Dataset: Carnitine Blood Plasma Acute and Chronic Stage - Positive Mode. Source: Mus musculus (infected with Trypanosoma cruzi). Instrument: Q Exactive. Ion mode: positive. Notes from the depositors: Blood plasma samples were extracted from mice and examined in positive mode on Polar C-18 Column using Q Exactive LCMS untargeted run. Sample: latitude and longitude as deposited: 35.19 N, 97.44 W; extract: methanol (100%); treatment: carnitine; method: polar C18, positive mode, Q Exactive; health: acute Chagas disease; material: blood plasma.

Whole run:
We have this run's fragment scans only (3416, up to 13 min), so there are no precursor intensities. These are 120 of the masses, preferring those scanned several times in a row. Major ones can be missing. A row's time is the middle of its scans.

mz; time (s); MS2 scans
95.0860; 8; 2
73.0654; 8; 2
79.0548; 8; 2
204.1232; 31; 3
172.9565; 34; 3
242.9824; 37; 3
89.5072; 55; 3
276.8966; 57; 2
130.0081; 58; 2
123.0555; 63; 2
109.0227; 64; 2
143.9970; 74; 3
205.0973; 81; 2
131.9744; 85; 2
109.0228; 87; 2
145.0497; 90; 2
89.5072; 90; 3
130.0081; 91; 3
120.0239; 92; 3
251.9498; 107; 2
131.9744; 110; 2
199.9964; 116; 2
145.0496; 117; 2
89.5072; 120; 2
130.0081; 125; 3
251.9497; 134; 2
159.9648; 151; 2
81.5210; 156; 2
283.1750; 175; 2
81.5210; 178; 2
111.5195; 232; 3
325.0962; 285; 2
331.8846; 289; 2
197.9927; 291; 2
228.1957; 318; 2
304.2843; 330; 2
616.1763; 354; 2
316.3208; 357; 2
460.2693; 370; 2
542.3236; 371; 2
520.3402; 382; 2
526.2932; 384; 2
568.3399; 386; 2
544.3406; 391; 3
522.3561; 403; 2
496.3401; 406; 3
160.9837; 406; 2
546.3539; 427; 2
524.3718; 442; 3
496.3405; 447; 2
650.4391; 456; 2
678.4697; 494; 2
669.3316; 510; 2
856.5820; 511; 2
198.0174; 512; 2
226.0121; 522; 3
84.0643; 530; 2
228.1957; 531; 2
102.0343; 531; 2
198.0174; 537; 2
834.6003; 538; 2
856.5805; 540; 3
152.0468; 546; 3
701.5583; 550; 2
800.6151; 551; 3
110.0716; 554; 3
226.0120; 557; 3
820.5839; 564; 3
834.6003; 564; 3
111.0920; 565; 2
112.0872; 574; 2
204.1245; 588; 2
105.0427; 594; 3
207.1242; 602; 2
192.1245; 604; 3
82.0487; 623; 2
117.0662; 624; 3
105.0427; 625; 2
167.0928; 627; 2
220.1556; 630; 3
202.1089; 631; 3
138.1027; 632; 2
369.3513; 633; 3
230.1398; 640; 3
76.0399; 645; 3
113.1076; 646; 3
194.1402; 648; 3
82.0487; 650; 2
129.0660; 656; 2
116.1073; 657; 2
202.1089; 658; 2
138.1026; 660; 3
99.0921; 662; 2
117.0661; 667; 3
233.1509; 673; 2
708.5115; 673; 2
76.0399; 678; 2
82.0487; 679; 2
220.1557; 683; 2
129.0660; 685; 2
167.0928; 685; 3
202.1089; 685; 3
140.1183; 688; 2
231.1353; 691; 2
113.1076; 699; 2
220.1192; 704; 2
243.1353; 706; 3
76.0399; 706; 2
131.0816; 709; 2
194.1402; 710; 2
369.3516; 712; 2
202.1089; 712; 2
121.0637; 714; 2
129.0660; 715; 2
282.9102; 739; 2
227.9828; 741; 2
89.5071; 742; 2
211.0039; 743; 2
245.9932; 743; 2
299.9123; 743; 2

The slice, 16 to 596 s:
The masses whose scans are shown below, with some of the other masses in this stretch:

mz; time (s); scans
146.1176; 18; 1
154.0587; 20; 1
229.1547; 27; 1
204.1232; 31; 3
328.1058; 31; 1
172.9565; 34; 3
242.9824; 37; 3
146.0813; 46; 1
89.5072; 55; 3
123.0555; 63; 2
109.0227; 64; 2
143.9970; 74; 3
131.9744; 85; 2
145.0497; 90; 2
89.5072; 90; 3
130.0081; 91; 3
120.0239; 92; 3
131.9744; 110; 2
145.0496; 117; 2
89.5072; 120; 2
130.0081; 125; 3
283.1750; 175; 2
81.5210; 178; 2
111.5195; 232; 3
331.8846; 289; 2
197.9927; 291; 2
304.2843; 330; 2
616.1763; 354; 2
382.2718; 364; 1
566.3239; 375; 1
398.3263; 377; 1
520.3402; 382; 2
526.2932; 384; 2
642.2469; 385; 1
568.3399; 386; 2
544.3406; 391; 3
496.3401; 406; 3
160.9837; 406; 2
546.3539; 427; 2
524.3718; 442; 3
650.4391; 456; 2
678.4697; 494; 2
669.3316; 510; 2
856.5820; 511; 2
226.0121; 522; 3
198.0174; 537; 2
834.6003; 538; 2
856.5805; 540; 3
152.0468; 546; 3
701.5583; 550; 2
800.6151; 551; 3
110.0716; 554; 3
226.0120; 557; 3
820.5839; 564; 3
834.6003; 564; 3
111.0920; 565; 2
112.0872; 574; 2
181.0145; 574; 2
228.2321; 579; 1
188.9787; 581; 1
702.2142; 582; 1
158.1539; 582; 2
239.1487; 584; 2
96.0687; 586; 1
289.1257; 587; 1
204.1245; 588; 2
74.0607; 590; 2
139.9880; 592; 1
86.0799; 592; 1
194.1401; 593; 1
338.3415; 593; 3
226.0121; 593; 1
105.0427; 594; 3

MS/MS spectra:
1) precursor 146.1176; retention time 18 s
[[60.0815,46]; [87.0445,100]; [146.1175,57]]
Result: The ion is C7H16NO2+. (p = 1.00).
Ranked candidates for C7H16NO2 [M]+:
  0.41 Deoxycarnitine, C[N+](C)(C)CCCC(=O)O
  0.32 Acetylcholine, CC(=O)OCC[N+](C)(C)C
  0.27 other
Assigned peaks:
  60.0815 C3H10N+ (loss of C4H6O2)
  87.0445 C4H7O2+ (loss of C3H9N)
  146.1175 C7H16NO2+ precursor

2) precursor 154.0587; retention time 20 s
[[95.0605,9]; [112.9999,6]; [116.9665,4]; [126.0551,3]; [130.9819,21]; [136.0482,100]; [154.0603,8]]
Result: The ion is C4H9N3NaO2+. (p = 0.94). Class: Carboxylic acids and derivatives.
Ranked candidates for C4H9N3O2 [M+Na]+:
  0.39 Creatine, CN(CC(=O)O)C(=N)N
  0.07 2-carbamimidamidopropanoic acid, CC(NC(=N)N)C(=O)O
  0.54 other
Assigned peaks:
  136.0482 C4H7N3NaO+ (loss of H2O)
  154.0603 C4H9N3NaO2+ precursor

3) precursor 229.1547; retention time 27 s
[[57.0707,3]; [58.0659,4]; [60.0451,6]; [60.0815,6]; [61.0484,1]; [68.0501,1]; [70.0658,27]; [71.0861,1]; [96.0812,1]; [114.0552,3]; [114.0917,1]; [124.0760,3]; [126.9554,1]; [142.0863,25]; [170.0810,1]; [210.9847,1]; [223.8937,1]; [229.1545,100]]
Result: The ion is C11H21N2O3+. (p = 0.99).
Assigned peaks:
  57.0707 C4H9+
  58.0659 C3H8N+
  60.0451 C2H6NO+
  60.0815 C3H10N+
  70.0658 C4H8N+
  114.0552 C5H8NO2+
  114.0917 C6H12NO+
  124.0760 C7H10NO+
  142.0863 C7H12NO2+ (loss of C4H9NO)
  170.0810 C8H12NO3+ (loss of C3H9N)
  229.1545 C11H21N2O3+ precursor

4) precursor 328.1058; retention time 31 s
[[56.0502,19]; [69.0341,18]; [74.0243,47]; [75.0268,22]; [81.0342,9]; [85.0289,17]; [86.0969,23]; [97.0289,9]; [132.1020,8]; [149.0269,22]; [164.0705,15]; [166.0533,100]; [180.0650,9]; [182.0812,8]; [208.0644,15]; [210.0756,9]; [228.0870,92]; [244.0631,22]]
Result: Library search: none. Formula candidates: C11H22NO8S+, score 0.45; C13H19N3O5P+, score 0.15. Losses from the precursor: C6H10O5 to 166.0533. Fragments with one fitting formula: 97.0289 C5H5O2+, 86.0969 C5H12N+, 85.0289 C4H5O2+, 81.0342 C5H5O+, 74.0243 C2H4NO2+, 69.0341 C4H5O+, 56.0502 C3H6N+. Possible markers: 86.0969 (leucine or isoleucine immonium).

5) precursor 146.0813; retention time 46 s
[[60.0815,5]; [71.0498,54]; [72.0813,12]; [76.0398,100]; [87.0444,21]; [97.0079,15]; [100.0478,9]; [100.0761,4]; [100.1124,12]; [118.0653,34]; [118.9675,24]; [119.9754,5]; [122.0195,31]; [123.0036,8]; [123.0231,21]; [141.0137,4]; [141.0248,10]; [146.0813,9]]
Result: The ion is C6H12NO3+. This ion alone may not settle the call. (p = 0.91).
Assigned peaks:
  60.0815 C3H10N+ (loss of C3H2O3)
  71.0498 C4H7O+ (loss of C2H5NO2)
  72.0813 C4H10N+ (loss of C2H2O3)
  76.0398 C2H6NO2+ (loss of C4H6O)
  87.0444 C4H7O2+ (loss of C2H5NO)
  146.0813 C6H12NO3+ precursor

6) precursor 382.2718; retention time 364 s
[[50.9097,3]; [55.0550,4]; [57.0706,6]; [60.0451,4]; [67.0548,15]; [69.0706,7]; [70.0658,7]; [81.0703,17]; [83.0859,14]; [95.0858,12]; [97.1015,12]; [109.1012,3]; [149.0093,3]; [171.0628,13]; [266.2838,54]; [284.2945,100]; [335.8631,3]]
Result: Level 3: related to SPBP 17:0;O2, with +CH2 (+14.0157 Da). 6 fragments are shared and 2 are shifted. So [M+H]+ of C18H40NO5P. Suggests one more CH2 (methylated form or homolog). The link is tentative.
Assigned peaks:
  60.0451 C2H6NO+
  69.0706 C5H9+
  81.0703 C6H9+
  83.0859 C6H11+
  95.0858 C7H11+
  97.1015 C7H13+
  109.1012 C8H13+
  284.2945 C18H38NO+ (loss of H3PO4)

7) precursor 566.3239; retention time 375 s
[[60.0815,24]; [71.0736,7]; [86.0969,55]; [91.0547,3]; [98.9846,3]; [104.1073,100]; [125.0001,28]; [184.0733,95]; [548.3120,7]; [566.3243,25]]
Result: Tentative composition C30H49NO7P+. (p = 0.51).
Assigned peaks:
  60.0815 C3H10N+
  86.0969 C5H12N+
  104.1073 C5H14NO+
  125.0001 C2H6O4P+
  184.0733 C5H15NO4P+
  566.3243 C30H49NO7P+ precursor

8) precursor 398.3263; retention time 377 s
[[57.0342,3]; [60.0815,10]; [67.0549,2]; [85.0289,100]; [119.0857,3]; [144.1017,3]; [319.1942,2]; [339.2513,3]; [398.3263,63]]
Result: The ion is C23H44NO4+. (p = 1.00). Class: Fatty Acyls.
Assigned peaks:
  60.0815 C3H10N+
  85.0289 C4H5O2+
  398.3263 C23H44NO4+ precursor

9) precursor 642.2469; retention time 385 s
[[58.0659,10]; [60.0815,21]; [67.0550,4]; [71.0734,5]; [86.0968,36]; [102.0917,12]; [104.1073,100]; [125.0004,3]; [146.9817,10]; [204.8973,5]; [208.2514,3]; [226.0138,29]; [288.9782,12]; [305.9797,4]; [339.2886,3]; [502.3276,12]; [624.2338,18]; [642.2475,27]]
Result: Level 4: C32H39ClF3NO7 | [M+H]+.
Assigned peaks:
  58.0659 C3H8N+
  60.0815 C3H10N+
  67.0550 C5H7+
  86.0968 C5H12N+
  102.0917 C5H12NO+
  104.1073 C5H14NO+
  624.2338 C32H38ClF3NO6+ (loss of H2O)
  642.2475 C32H40ClF3NO7+ precursor

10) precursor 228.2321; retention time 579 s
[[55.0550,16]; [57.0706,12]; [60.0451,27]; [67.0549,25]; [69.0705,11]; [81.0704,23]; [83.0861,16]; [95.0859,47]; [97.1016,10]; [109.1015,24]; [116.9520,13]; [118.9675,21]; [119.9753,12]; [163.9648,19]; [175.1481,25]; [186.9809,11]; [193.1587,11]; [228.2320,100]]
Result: Ion C14H30NO+, likely [M+H]+ of C14H29NO; structure open. (p = 0.86).
Ranked candidates for C14H29NO [M+H]+:
  0.15 Tetradecanamide, CCCCCCCCCCCCCC(N)=O
  0.07 N-dodecylacetamide, CCCCCCCCCCCCNC(C)=O
  0.78 other
Assigned peaks:
  55.0550 C4H7+
  57.0706 C4H9+
  60.0451 C2H6NO+
  67.0549 C5H7+
  69.0705 C5H9+
  81.0704 C6H9+
  83.0861 C6H11+
  95.0859 C7H11+
  97.1016 C7H13+
  109.1015 C8H13+
  228.2320 C14H30NO+ precursor

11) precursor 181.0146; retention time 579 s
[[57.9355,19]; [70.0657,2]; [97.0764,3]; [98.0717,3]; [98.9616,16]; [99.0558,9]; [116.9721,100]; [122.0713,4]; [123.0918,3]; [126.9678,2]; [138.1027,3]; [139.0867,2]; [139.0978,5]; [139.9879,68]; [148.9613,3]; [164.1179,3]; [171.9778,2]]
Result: Likely inorganic or metal-containing ion. (p = 0.80)

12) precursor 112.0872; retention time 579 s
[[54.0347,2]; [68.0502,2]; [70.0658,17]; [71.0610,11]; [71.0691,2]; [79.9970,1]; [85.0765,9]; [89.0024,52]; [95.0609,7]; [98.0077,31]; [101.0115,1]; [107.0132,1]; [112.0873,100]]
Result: Ion C5H10N3+, likely [M+H]+ of C5H9N3; structure open.

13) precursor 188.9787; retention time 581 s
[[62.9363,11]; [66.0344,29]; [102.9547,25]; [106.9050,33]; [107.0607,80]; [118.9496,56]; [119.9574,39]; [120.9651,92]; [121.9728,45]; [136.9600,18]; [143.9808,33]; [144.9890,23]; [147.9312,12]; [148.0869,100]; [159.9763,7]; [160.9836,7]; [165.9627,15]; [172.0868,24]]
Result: Likely inorganic or metal-containing ion. A better scan would help confirm this. (p = 0.78)

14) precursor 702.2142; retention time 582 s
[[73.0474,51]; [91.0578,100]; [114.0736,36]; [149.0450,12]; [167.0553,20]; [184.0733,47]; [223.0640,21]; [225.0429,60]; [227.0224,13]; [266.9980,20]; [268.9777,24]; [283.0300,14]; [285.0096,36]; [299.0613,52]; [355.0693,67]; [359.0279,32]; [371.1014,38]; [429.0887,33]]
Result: Likely siloxane background ion. (p = 0.95)

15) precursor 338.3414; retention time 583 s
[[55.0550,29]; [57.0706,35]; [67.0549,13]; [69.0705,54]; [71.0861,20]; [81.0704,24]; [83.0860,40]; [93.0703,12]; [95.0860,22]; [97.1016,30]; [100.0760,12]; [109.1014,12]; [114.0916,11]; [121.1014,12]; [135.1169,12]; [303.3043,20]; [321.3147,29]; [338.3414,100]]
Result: Ion C22H44NO+, likely [M+H]+ of C22H43NO; structure open. (p = 0.94). Class: Fatty Acyls.
Assigned peaks:
  55.0550 C4H7+
  57.0706 C4H9+
  67.0549 C5H7+
  69.0705 C5H9+
  71.0861 C5H11+
  81.0704 C6H9+
  83.0860 C6H11+
  93.0703 C7H9+
  95.0860 C7H11+
  97.1016 C7H13+
  100.0760 C5H10NO+
  109.1014 C8H13+
  114.0916 C6H12NO+
  121.1014 C9H13+
  135.1169 C10H15+
  303.3043 C22H39+ (loss of H2O + NH3)
  338.3414 C22H44NO+ precursor

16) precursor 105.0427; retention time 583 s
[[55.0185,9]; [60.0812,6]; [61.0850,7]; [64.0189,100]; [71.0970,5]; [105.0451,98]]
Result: Tentative composition C6H5N2+. (p = 0.79).
Assigned peaks:
  64.0189 C4H2N+ (loss of C2H3N)
  105.0451 C6H5N2+ precursor

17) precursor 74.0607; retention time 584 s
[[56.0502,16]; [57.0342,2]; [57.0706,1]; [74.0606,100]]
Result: Tentative composition C3H8NO+. (p = 0.89).
Ranked candidates for C3H7NO [M+H]+:
  0.15 2-aminoprop-2-en-1-ol, C=C(N)CO
  0.11 N-Methylacetamide, CNC(C)=O
  0.09 Propanamide, CCC(N)=O
  0.08 3-aminoprop-2-en-1-ol, NC=CCO
  0.07 Aminoacetone, CC(=O)CN
  0.50 other
Assigned peaks:
  56.0502 C3H6N+ (loss of H2O)
  57.0342 C3H5O+ (loss of NH3)
  74.0606 C3H8NO+ precursor

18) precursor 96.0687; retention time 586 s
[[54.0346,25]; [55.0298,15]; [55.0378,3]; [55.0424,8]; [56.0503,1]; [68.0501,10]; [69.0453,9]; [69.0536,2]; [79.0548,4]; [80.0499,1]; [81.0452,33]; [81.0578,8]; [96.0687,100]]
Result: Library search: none. Formula: undetermined. Fragments with one fitting formula: 81.0452 C4H5N2+, 69.0453 C3H5N2+, 68.0501 C4H6N+, 55.0298 C2H3N2+, 54.0346 C3H4N+.

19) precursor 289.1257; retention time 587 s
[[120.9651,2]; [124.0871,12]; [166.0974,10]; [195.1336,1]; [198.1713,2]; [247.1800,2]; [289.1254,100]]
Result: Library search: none. Formula: undetermined. Fragments with one fitting formula: 166.0974 C8H12N3O+, 124.0871 C6H10N3+.

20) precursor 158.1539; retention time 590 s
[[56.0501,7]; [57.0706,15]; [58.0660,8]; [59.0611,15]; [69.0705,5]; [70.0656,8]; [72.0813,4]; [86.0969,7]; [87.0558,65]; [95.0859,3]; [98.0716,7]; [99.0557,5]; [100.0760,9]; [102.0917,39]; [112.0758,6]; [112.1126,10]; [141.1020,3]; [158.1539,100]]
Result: Ion C9H20NO+, likely [M+H]+ of C9H19NO; structure open. (p = 0.74).
Assigned peaks:
  56.0501 C3H6N+
  57.0706 C4H9+
  58.0660 C3H8N+
  69.0705 C5H9+ (loss of C4H11NO)
  70.0656 C4H8N+ (loss of C5H12O)
  72.0813 C4H10N+ (loss of C5H10O)
  86.0969 C5H12N+ (loss of C4H8O)
  95.0859 C7H11+
  100.0760 C5H10NO+ (loss of C4H10)
  102.0917 C5H12NO+ (loss of C4H8)
  112.1126 C7H14N+ (loss of C2H6O)
  158.1539 C9H20NO+ precursor

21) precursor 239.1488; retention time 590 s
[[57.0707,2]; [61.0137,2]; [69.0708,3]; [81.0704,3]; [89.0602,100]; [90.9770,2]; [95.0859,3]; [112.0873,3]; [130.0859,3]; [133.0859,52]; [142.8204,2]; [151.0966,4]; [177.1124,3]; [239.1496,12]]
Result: [M+H]+ of C10H22O6, probably pentaethylene glycol, OCCOCCOCCOCCOCCO. (p = 0.90). Class: Organooxygen compounds.
Ranked candidates for C10H22O6 [M+H]+:
  0.90 pentaethylene glycol, OCCOCCOCCOCCOCCO
  0.10 other
Assigned peaks:
  89.0602 C4H9O2+
  133.0859 C6H13O3+
  151.0966 C6H15O4+ (loss of C4H8O2)
  239.1496 C10H23O6+ precursor

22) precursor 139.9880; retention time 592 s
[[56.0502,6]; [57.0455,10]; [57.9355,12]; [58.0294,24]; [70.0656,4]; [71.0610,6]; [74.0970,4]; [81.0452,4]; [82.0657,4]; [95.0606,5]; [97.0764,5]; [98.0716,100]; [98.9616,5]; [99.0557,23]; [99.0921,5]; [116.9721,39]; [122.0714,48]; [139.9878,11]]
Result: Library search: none. Formula: undetermined.

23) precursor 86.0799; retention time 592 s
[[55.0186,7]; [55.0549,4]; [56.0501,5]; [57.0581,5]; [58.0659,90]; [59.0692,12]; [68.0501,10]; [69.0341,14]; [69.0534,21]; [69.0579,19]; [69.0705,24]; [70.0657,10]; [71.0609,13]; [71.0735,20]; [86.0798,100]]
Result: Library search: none. Formula: undetermined. Losses from the precursor: NH3 to 69.0534.

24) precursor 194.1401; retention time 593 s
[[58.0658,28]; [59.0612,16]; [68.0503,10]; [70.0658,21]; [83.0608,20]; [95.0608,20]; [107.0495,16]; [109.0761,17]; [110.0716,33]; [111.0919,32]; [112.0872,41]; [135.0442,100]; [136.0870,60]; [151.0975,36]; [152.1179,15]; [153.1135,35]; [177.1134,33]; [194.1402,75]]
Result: Tentative composition C9H16N5+. (p = 0.83).
Assigned peaks:
  58.0658 C3H8N+
  59.0612 C2H7N2+
  68.0503 C4H6N+
  70.0658 C4H8N+
  83.0608 C4H7N2+
  95.0608 C5H7N2+ (loss of C4H9N3)
  109.0761 C6H9N2+ (loss of C3H7N3)
  110.0716 C5H8N3+ (loss of C4H8N2)
  111.0919 C6H11N2+ (loss of C3H5N3)
  112.0872 C5H10N3+ (loss of C4H6N2)
  136.0870 C7H10N3+ (loss of C2H6N2)
  151.0975 C7H11N4+ (loss of C2H5N)
  152.1179 C8H14N3+ (loss of CH2N2)
  153.1135 C7H13N4+ (loss of C2H3N)
  194.1402 C9H16N5+ precursor

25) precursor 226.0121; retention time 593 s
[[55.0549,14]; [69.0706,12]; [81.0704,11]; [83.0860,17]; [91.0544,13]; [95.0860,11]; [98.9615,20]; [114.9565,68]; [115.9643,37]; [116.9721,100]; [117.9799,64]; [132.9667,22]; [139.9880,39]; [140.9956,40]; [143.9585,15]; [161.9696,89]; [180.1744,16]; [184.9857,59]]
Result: Likely inorganic or metal-containing ion. (p = 0.80)

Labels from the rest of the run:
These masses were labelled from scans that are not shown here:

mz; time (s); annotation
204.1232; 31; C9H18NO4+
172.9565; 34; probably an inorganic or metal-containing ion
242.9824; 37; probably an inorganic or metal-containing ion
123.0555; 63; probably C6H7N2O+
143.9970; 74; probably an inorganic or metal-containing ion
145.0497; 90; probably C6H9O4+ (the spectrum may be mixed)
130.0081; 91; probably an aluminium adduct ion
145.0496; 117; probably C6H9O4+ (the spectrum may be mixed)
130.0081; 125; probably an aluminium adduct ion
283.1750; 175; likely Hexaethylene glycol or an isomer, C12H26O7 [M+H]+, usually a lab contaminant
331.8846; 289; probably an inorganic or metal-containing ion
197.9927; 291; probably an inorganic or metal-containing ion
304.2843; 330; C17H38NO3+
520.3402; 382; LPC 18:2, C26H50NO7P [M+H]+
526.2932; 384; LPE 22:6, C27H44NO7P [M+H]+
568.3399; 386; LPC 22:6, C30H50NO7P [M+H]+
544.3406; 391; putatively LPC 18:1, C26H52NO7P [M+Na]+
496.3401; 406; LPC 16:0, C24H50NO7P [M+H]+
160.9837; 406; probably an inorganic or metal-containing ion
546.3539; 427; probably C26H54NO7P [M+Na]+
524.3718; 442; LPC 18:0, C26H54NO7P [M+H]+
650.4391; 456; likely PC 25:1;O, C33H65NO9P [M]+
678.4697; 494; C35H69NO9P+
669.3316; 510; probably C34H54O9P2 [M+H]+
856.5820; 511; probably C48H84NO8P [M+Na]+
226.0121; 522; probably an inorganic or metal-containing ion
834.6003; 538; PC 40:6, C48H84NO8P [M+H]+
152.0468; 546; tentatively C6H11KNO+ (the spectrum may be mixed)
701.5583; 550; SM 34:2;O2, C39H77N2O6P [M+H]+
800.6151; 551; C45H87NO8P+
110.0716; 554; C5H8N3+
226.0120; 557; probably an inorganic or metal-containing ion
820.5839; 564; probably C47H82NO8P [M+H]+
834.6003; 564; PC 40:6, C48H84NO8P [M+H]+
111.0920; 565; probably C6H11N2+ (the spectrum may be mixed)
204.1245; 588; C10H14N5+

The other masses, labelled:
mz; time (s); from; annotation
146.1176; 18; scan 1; C7H16NO2+
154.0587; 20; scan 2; C4H9N3NaO2+
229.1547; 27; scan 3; C11H21N2O3+
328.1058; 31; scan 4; unknown
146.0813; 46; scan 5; probably C6H12NO3+
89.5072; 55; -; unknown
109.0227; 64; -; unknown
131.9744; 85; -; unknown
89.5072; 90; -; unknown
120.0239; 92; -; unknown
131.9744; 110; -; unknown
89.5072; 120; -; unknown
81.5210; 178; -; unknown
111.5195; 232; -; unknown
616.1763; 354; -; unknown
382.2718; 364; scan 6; probably C18H40NO5P [M+H]+
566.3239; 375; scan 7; tentatively C30H49NO7P+
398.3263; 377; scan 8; C23H44NO4+
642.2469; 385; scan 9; probably C32H39ClF3NO7 [M+H]+
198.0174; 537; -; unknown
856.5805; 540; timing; probably [M+Na]+ of the molecule that gives 834.6003 (PC 40:6)
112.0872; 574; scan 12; probably C5H9N3 [M+H]+
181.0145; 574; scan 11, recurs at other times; probably an inorganic or metal-containing ion (perhaps background, or a peak's tail)
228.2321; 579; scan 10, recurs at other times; probably C14H29NO [M+H]+ (perhaps background, or a peak's tail)
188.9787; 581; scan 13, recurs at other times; probably an inorganic or metal-containing ion (perhaps background, or a peak's tail)
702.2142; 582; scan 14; probably a siloxane background ion
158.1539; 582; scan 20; probably C9H19NO [M+H]+
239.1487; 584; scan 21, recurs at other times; likely pentaethylene glycol, C10H22O6 [M+H]+, usually a lab contaminant (perhaps background, or a peak's tail)
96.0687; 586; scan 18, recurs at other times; unknown (perhaps background, or a peak's tail)
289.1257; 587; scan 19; unknown
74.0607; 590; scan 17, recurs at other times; tentatively C3H8NO+ (perhaps background, or a peak's tail)
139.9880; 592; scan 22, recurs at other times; unknown (perhaps background, or a peak's tail)
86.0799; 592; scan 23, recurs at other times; unknown (perhaps background, or a peak's tail)
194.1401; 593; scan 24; tentatively C9H16N5+
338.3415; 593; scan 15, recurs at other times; probably C22H43NO [M+H]+ (perhaps background, or a peak's tail)
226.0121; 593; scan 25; probably an inorganic or metal-containing ion
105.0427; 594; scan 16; tentatively C6H5N2+

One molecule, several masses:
- At 538 s, 2 masses probably come from one molecule, PC 40:6 (C48H84NO8P): 834.6003 [M+H]+ and 856.5805 [M+Na]+.